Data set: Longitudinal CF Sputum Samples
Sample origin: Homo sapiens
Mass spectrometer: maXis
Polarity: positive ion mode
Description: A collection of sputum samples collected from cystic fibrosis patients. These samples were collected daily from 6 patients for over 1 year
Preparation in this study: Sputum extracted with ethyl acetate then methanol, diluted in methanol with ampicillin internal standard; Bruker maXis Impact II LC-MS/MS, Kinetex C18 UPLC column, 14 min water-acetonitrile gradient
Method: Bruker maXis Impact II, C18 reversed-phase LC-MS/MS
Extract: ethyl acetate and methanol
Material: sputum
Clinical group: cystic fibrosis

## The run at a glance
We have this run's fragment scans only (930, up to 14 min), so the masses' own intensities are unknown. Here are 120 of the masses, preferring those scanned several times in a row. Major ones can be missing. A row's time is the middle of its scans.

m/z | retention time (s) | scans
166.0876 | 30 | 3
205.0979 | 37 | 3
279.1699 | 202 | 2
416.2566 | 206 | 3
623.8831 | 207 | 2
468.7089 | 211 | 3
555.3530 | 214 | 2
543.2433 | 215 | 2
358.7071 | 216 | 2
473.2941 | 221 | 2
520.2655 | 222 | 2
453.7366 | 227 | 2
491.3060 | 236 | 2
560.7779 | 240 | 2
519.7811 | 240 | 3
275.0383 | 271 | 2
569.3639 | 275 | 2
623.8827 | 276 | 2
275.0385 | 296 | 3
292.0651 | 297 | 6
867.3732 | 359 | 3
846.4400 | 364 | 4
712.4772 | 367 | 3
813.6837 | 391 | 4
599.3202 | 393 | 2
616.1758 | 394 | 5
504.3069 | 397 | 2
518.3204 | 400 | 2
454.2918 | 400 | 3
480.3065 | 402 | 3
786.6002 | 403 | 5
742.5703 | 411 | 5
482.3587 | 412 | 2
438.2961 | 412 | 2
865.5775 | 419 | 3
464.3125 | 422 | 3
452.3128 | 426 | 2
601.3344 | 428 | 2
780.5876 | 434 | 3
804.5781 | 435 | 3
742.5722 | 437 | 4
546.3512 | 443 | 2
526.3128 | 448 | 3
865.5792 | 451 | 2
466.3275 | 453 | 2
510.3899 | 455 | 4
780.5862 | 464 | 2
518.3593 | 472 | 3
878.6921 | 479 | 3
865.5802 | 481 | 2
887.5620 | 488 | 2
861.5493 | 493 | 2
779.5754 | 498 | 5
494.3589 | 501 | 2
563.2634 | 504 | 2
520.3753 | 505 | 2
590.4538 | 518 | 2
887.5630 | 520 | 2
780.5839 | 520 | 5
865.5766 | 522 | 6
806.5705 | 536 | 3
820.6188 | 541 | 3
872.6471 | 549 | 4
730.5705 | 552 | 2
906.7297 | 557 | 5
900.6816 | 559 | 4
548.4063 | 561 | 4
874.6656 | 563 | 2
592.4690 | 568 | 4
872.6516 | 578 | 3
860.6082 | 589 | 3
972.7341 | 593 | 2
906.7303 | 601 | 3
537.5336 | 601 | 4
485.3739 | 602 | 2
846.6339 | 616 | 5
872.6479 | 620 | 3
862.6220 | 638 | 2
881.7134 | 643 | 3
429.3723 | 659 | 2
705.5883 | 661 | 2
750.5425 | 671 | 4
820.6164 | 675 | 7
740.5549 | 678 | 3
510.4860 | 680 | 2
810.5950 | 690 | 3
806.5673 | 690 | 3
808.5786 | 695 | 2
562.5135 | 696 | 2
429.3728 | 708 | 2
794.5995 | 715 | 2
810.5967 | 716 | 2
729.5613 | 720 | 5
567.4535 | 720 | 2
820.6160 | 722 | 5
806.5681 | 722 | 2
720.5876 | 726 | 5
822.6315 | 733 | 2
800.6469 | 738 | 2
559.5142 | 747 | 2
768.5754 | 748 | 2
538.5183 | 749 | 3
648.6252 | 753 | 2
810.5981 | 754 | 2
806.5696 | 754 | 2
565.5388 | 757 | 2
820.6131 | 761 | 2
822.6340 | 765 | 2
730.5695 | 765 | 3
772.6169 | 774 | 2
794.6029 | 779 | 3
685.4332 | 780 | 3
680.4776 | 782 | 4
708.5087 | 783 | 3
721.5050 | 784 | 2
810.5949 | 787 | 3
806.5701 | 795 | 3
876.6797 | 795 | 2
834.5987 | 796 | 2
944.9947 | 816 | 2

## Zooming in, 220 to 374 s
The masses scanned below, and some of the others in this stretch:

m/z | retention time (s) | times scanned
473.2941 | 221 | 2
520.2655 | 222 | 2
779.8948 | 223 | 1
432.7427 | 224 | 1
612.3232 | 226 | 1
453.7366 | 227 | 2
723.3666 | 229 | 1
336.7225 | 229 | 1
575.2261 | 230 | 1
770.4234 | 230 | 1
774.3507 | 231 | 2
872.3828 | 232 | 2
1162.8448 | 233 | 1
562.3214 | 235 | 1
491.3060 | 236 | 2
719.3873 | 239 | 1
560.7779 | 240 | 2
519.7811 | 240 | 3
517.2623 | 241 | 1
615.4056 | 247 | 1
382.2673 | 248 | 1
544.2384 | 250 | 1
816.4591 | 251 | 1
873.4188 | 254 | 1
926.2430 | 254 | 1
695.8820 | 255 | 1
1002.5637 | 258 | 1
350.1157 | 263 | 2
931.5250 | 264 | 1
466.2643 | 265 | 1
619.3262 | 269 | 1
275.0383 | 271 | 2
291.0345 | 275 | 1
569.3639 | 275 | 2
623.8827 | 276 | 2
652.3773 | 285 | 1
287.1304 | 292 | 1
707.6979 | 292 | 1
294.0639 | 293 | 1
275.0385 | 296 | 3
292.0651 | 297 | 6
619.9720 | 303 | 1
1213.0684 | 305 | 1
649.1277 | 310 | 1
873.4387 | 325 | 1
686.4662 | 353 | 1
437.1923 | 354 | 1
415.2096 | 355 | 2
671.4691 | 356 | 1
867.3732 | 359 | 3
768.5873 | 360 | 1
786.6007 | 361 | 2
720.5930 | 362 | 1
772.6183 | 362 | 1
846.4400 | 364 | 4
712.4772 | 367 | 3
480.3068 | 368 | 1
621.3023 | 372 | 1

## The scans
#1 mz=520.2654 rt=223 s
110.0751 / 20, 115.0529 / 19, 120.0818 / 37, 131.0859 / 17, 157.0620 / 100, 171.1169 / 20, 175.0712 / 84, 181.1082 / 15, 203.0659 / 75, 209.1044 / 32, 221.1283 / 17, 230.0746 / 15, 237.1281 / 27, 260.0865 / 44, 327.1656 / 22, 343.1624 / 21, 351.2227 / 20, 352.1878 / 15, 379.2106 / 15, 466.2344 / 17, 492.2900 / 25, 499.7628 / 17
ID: Mass differences fit 3 H2O to 466.2344. Small ions: 171.1169 C13H15+, 131.0859 C10H11+.

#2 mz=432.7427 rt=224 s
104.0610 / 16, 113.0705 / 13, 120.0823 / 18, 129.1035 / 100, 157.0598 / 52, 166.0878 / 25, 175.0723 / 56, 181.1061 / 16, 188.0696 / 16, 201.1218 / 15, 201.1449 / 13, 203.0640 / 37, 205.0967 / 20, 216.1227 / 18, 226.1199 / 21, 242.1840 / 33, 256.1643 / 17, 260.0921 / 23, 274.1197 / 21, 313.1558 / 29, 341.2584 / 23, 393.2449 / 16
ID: Small ions: 157.0598 C6H9N2O3+, 113.0705 C5H9N2O+.

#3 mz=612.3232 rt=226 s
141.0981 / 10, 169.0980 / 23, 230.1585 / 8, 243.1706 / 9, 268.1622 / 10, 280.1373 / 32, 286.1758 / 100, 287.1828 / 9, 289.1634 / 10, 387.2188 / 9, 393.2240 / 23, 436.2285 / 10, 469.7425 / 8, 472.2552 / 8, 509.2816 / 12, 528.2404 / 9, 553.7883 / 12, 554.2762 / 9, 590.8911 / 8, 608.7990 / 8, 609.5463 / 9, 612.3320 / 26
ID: No annotation.

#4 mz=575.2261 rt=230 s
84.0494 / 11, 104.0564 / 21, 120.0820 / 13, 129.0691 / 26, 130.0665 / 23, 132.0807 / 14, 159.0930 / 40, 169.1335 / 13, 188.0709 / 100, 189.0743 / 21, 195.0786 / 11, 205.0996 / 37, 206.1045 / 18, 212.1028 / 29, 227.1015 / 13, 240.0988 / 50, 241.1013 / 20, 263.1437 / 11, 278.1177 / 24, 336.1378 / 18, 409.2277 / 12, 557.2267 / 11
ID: Tentative composition C26H35N6O7S+. (p = 0.72).
Assigned peaks: 263.1437 = C19H19O+; 227.1015 = C10H15N2O4+; 212.1028 = C9H14N3O3+; 188.0709 = C11H10NO2+; 169.1335 = C9H17N2O+; 132.0807 = C9H10N+; 129.0691 = C10H9+

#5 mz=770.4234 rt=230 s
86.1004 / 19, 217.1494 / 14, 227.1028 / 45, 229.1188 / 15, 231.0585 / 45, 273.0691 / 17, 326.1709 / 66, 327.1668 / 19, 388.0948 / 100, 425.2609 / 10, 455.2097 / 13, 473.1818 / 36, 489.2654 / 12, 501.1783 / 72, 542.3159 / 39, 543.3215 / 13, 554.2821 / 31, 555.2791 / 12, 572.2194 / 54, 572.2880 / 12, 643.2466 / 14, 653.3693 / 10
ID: C35H60N7O12+; most likely C35H59N7O12 as [M+H]+. No structure assigned. This scan alone may not settle the call. (p = 0.79).
Assigned peaks: 653.3693 = C27H53N6O12+; 572.2194 = C23H34N5O12+; 554.2821 = C25H40N5O9+; 501.1783 = C20H29N4O11+; 473.1818 = C14H29N6O12+

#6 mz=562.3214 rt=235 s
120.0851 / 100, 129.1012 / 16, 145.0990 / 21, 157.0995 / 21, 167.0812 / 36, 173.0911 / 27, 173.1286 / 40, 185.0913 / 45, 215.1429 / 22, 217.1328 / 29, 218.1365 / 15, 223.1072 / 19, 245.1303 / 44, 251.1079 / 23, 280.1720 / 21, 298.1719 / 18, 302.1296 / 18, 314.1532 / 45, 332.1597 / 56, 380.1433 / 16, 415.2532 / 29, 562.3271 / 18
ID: C28H44N5O7+; most likely C28H43N5O7 as [M+H]+. No structure assigned. This scan alone may not settle the call. (p = 0.91).
Assigned peaks: 562.3271 = precursor; 415.2532 = C19H35N4O6+; 380.1433 = C17H22N3O7+; 332.1597 = C17H22N3O4+; 298.1719 = C9H24N5O6+; 245.1303 = C19H17+; 223.1072 = C11H15N2O3+; 217.1328 = C13H17N2O+; 215.1429 = C15H19O+; 185.0913 = C8H13N2O3+; 173.1286 = C8H17N2O2+; 173.0911 = C7H13N2O3+; 167.0812 = C8H11N2O2+; 129.1012 = C6H13N2O+
Structure candidates for C28H43N5O7 [M+H]+, most likely first: CCC(C)C(NC(=O)C(CO)NC(=O)C1CCCN1C(=O)C(N)Cc1ccccc1)C(=O)NC(C(=O)O)C(C)C (in silico) (6%); CC(C)CC(NC(=O)C(CO)NC(=O)C1CCCN1C(=O)C(N)Cc1ccccc1)C(=O)NC(C(=O)O)C(C)C (in silico) (5%); other (89%)

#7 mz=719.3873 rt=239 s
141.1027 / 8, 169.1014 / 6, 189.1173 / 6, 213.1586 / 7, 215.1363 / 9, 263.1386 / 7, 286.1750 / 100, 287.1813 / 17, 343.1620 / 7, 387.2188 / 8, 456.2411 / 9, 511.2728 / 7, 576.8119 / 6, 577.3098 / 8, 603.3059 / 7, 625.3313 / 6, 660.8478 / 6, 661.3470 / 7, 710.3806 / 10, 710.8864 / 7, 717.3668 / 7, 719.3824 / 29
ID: Small ions: 169.1014 C13H13+, 141.1027 C7H13N2O+.

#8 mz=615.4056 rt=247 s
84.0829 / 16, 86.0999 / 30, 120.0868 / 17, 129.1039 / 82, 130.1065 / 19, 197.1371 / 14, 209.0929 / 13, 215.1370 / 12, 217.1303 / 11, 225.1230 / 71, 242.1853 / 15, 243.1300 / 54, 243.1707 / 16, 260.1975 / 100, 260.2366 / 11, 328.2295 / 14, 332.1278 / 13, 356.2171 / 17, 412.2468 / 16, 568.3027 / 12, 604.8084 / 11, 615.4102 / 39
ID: Tentative composition C29H55N6O8+. (p = 0.69).
Assigned peaks: 615.4102 = precursor; 412.2468 = C22H36O7+•; 356.2171 = C17H30N3O5+; 332.1278 = C21H18NO3+; 260.2366 = C18H30N+; 243.1707 = C12H23N2O3+; 243.1300 = C6H19N4O6+; 242.1853 = C12H24N3O2+; 225.1230 = C11H17N2O3+; 209.0929 = C13H11N3+•
Structure candidates for C29H54N6O8 [M+H]+, most likely first: CCC(C)C(N)C(=O)NC(CCC(=O)O)C(=O)NC(C(=O)NC(CCCCN)C(=O)NC(C(=O)O)C(C)CC)C(C)CC (in silico) (11%); CC(C)CC(N)C(=O)NC(CCC(=O)O)C(=O)NC(CC(C)C)C(=O)NC(CC(C)C)C(=O)NC(CCCCN)C(=O)O (4%); other (85%)

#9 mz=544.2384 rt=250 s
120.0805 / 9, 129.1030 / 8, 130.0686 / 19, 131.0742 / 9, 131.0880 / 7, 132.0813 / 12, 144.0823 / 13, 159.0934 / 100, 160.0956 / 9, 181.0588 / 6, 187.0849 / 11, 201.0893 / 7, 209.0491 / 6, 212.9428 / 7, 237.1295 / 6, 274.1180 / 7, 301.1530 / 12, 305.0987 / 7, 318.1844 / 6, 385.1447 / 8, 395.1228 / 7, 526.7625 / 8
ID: Tentative composition C26H34N5O8+. Some main peaks are unassigned, so the spectrum may be mixed.

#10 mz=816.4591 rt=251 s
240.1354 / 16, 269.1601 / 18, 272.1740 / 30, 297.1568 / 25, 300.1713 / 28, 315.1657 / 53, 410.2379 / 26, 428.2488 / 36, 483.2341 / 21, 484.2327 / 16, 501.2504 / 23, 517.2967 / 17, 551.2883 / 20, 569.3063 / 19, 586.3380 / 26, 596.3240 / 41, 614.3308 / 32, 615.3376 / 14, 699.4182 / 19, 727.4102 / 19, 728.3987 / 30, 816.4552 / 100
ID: Tentative composition C39H62N9O10+. (p = 0.52).
Assigned peaks: 816.4552 = precursor; 727.4102 = C36H55N8O8+ (C3H7NO2 lost); 699.4182 = C35H55N8O7+; 586.3380 = C33H48NO8+; 272.1740 = C16H22N3O+

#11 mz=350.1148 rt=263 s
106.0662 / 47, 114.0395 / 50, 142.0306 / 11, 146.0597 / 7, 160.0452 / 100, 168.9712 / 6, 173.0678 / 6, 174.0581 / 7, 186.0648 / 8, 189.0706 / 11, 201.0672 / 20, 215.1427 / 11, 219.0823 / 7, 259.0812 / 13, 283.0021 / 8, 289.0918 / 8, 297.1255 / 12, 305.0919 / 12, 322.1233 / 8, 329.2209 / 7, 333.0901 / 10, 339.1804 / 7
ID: Tentative composition C16H20N3O4S+. This scan alone may not settle the call. Some main peaks are unassigned, so the spectrum may be mixed.

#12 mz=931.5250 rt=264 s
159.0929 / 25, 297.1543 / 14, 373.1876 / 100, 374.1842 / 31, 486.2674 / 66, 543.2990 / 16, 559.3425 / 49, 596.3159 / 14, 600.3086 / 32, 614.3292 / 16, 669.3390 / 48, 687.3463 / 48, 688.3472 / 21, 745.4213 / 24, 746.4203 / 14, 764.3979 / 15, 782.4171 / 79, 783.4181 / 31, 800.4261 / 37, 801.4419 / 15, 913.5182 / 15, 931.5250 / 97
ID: C44H71N10O12+; most likely C44H70N10O12 as [M+H]+. No structure assigned. This scan alone may not settle the call. (p = 0.73)

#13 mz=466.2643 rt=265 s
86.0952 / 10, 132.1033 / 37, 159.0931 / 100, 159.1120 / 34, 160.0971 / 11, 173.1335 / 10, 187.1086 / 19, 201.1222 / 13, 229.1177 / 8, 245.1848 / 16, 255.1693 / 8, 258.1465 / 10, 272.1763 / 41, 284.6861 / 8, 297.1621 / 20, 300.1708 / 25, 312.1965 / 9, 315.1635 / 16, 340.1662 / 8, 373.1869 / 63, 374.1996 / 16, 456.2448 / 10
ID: Small ions: 86.0952 C5H12N+.

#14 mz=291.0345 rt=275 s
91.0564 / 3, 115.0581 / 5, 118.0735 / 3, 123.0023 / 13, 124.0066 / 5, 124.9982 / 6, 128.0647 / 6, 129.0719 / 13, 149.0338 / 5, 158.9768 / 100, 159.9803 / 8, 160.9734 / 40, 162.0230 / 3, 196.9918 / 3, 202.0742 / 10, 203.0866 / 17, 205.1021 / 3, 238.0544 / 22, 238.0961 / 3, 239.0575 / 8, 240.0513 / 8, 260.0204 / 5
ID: C16H13Cl2O+; most likely C16H12Cl2O as [M+H]+. No structure assigned. This scan alone may not settle the call. (p = 0.73).
Assigned peaks: 238.0544 = C16H11Cl+•; 158.9768 = C7H5Cl2+
Structure candidates for C16H12Cl2O [M+H]+, most likely first: 4-(3,4-dichlorophenyl)-3,4-dihydro-2H-naphthalen-1-one, O=C1CCC(c2ccc(Cl)c(Cl)c2)c2ccccc21 (26%); 4-(2,3-dichlorophenyl)-3,4-dihydro-2H-naphthalen-1-one, O=C1CCC(c2cccc(Cl)c2Cl)c2ccccc21 (5%); 4-(2,4-dichlorophenyl)-3,4-dihydro-2H-naphthalen-1-one, O=C1CCC(c2ccc(Cl)cc2Cl)c2ccccc21 (3%); 2-[(3,4-dichlorophenyl)methyl]-2,3-dihydroinden-1-one, O=C1c2ccccc2CC1Cc1ccc(Cl)c(Cl)c1 (3%); other (63%)

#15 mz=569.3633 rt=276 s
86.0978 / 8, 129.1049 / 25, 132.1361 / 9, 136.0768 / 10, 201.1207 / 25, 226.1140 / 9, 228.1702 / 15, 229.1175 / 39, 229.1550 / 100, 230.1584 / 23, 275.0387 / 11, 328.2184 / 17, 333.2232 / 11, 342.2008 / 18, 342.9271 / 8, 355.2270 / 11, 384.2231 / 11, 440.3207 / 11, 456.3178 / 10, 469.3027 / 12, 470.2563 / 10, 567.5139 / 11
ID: Tentative composition C27H49N6O7+. (p = 0.57).
Assigned peaks: 469.3027 = C23H41N4O6+; 456.3178 = C22H42N5O5+; 440.3207 = C22H42N5O4+; 384.2231 = C17H30N5O5+; 355.2270 = C12H31N6O6+; 342.2008 = C16H28N3O5+; 333.2232 = C13H29N6O4+; 328.2184 = C11H30N5O6+; 275.0387 = C11H7N4O5+; 229.1550 = C11H21N2O3+; 228.1702 = C11H22N3O2+; 226.1140 = C5H16N5O5+

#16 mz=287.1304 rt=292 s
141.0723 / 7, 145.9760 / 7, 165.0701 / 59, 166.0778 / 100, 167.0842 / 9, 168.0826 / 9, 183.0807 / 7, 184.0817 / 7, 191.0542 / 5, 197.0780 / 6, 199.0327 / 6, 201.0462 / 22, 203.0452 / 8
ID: [M+H]+ of C17H19ClN2, probably 1-[(4-Chlorophenyl)phenylmethyl]piperazine, Clc1ccc(C(c2ccccc2)N2CCNCC2)cc1. (p = 0.84). Class: Benzene and substituted derivatives.
Assigned peaks: 201.0462 = C13H10Cl+ (C4H10N2 lost); 167.0842 = C13H11+; 166.0778 = C13H10+•; 165.0701 = C13H9+
Structure candidates for C17H19ClN2 [M+H]+, most likely first: 1-[(4-Chlorophenyl)phenylmethyl]piperazine, Clc1ccc(C(c2ccccc2)N2CCNCC2)cc1 (84%); other (16%)

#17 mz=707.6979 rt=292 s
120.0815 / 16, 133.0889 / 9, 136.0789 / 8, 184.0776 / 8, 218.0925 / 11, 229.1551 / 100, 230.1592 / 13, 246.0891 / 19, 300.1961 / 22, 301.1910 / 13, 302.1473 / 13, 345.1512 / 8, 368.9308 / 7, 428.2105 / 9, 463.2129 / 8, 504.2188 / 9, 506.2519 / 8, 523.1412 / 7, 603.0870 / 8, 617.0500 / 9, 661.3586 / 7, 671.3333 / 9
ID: Ranked ion formulas (unconfirmed): C45H91N2O3+ 0.17. Small ions: 120.0815 C8H10N+. Commonly read as 120.0815 (phenylalanine immonium), though other structures fit.

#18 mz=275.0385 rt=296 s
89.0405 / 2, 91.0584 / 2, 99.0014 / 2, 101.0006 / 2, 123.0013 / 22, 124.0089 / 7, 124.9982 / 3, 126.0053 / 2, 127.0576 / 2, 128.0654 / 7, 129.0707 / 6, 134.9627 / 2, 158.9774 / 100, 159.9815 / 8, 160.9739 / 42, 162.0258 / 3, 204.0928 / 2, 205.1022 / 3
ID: Tentative composition C16H13Cl2+. This scan alone may not settle the call.

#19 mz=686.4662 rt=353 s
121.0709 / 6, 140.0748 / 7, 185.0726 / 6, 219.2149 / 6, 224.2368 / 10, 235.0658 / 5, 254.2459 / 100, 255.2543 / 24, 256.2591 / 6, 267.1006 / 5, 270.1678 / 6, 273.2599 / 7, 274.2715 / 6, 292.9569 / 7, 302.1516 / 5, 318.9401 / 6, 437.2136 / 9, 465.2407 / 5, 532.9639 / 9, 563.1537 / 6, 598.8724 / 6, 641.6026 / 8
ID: Tentative composition C34H64N5O9+. (p = 0.73).
Assigned peaks: 267.1006 = C17H15O3+; 255.2543 = C14H31N4+; 235.0658 = C6H11N4O6+; 224.2368 = C15H30N+

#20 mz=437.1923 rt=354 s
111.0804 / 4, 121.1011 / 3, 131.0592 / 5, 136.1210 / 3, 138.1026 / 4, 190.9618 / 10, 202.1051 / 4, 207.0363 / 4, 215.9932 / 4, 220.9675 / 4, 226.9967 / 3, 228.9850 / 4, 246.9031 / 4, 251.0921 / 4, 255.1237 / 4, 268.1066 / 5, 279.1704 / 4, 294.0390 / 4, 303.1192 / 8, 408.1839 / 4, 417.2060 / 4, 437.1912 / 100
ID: Tentative composition C24H30NaO6+. This scan alone may not settle the call.

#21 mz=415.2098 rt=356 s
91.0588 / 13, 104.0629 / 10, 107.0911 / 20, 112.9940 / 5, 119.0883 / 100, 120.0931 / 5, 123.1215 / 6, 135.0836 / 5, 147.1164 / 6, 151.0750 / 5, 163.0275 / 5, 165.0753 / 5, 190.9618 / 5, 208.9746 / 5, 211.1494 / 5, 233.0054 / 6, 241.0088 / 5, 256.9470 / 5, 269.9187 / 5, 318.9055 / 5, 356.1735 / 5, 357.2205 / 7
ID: Tentative composition C24H31O6+. This scan alone may not settle the call. Some main peaks are unassigned, so the spectrum may be mixed.

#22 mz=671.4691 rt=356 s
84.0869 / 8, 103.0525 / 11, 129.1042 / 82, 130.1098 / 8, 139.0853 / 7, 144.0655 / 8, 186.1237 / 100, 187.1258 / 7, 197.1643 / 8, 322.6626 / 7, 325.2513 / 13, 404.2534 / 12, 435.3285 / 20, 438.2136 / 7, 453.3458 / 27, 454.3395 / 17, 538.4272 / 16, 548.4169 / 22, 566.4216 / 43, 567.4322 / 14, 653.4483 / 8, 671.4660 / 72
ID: C33H63N6O8+; most likely C33H62N6O8 as [M+H]+. No structure assigned. (p = 0.77).
Assigned peaks: 671.4660 = precursor; 538.4272 = C28H60NO8+; 454.3395 = C23H44N5O4+; 453.3458 = C26H47NO5+•; 404.2534 = C24H36O5+•; 325.2513 = C23H33O+; 197.1643 = C11H21N2O+; 186.1237 = C8H16N3O2+; 144.0655 = C6H10NO3+; 139.0853 = C7H11N2O+

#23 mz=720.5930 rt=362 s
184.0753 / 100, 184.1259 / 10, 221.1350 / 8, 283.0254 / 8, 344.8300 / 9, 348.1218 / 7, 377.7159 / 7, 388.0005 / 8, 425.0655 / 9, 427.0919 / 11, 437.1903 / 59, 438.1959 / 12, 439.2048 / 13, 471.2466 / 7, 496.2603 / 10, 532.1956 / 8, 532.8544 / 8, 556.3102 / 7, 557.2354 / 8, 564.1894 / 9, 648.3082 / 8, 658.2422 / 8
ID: Tentative composition C40H83NO7P+. This scan alone may not settle the call.

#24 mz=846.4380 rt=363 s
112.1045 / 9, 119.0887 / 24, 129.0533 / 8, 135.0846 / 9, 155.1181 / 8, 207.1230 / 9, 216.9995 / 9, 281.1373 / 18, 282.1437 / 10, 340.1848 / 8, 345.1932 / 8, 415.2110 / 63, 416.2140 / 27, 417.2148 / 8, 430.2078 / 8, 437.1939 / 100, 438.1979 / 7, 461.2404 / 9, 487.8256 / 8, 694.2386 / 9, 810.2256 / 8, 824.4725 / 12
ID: Tentative composition C48H64NO12+. This ion alone may not settle the call. (p = 0.68).
Assigned peaks: 437.1939 = C26H29O6+; 430.2078 = C20H32NO9+; 415.2110 = C24H31O6+; 281.1373 = C15H21O5+; 207.1230 = C9H19O5+; 129.0533 = C6H9O3+

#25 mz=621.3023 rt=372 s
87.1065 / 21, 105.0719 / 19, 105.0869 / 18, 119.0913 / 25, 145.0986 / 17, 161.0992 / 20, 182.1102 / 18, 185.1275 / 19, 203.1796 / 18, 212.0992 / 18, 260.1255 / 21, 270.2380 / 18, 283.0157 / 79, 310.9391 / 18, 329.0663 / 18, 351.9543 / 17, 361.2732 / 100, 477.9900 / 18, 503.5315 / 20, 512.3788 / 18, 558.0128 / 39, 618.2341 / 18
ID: Composition C29H50O12P+; not identified further. This scan alone may not settle the call.

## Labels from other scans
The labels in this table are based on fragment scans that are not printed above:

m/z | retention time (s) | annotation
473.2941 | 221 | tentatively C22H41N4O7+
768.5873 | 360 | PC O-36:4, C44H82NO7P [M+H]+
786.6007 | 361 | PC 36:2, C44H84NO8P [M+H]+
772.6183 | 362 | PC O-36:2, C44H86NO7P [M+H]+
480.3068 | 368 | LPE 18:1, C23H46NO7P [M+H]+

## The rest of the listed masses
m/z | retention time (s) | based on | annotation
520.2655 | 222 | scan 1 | unknown
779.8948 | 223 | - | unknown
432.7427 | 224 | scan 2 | unknown
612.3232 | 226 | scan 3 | unknown
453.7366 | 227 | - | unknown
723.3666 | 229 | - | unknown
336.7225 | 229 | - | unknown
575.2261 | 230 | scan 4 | tentatively C26H35N6O7S+
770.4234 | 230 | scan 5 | probably C35H59N7O12 [M+H]+
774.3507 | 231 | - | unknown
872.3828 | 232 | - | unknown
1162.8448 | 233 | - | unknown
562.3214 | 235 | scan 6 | probably C28H43N5O7 [M+H]+
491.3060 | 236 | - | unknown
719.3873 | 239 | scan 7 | unknown
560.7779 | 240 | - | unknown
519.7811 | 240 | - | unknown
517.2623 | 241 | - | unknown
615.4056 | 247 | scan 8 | tentatively C29H55N6O8+
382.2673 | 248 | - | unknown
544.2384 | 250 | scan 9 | tentatively C26H34N5O8+ (the spectrum may be mixed)
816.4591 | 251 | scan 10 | tentatively C39H62N9O10+
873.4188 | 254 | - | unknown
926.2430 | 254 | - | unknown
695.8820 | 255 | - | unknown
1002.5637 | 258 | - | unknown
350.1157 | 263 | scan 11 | tentatively C16H20N3O4S+ (the spectrum may be mixed)
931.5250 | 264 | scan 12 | probably C44H70N10O12 [M+H]+
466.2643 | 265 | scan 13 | unknown
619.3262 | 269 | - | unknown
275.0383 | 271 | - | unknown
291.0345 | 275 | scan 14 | probably C16H12Cl2O [M+H]+
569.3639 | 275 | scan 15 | tentatively C27H49N6O7+
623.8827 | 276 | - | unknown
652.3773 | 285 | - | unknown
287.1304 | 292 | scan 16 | likely 1-[(4-Chlorophenyl)phenylmethyl]piperazine, C17H19ClN2 [M+H]+
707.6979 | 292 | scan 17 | unknown
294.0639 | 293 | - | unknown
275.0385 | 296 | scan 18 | tentatively C16H13Cl2+
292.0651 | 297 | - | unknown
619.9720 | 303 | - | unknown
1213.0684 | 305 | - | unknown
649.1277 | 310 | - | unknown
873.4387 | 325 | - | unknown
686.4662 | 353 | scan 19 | tentatively C34H64N5O9+
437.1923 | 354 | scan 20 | tentatively C24H30NaO6+
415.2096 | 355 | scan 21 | tentatively C24H31O6+ (the spectrum may be mixed)
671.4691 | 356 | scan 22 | probably C33H62N6O8 [M+H]+
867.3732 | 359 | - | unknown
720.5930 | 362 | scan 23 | tentatively C40H83NO7P+
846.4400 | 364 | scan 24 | tentatively C48H64NO12+
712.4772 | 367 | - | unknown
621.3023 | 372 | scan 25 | probably C29H50O12P+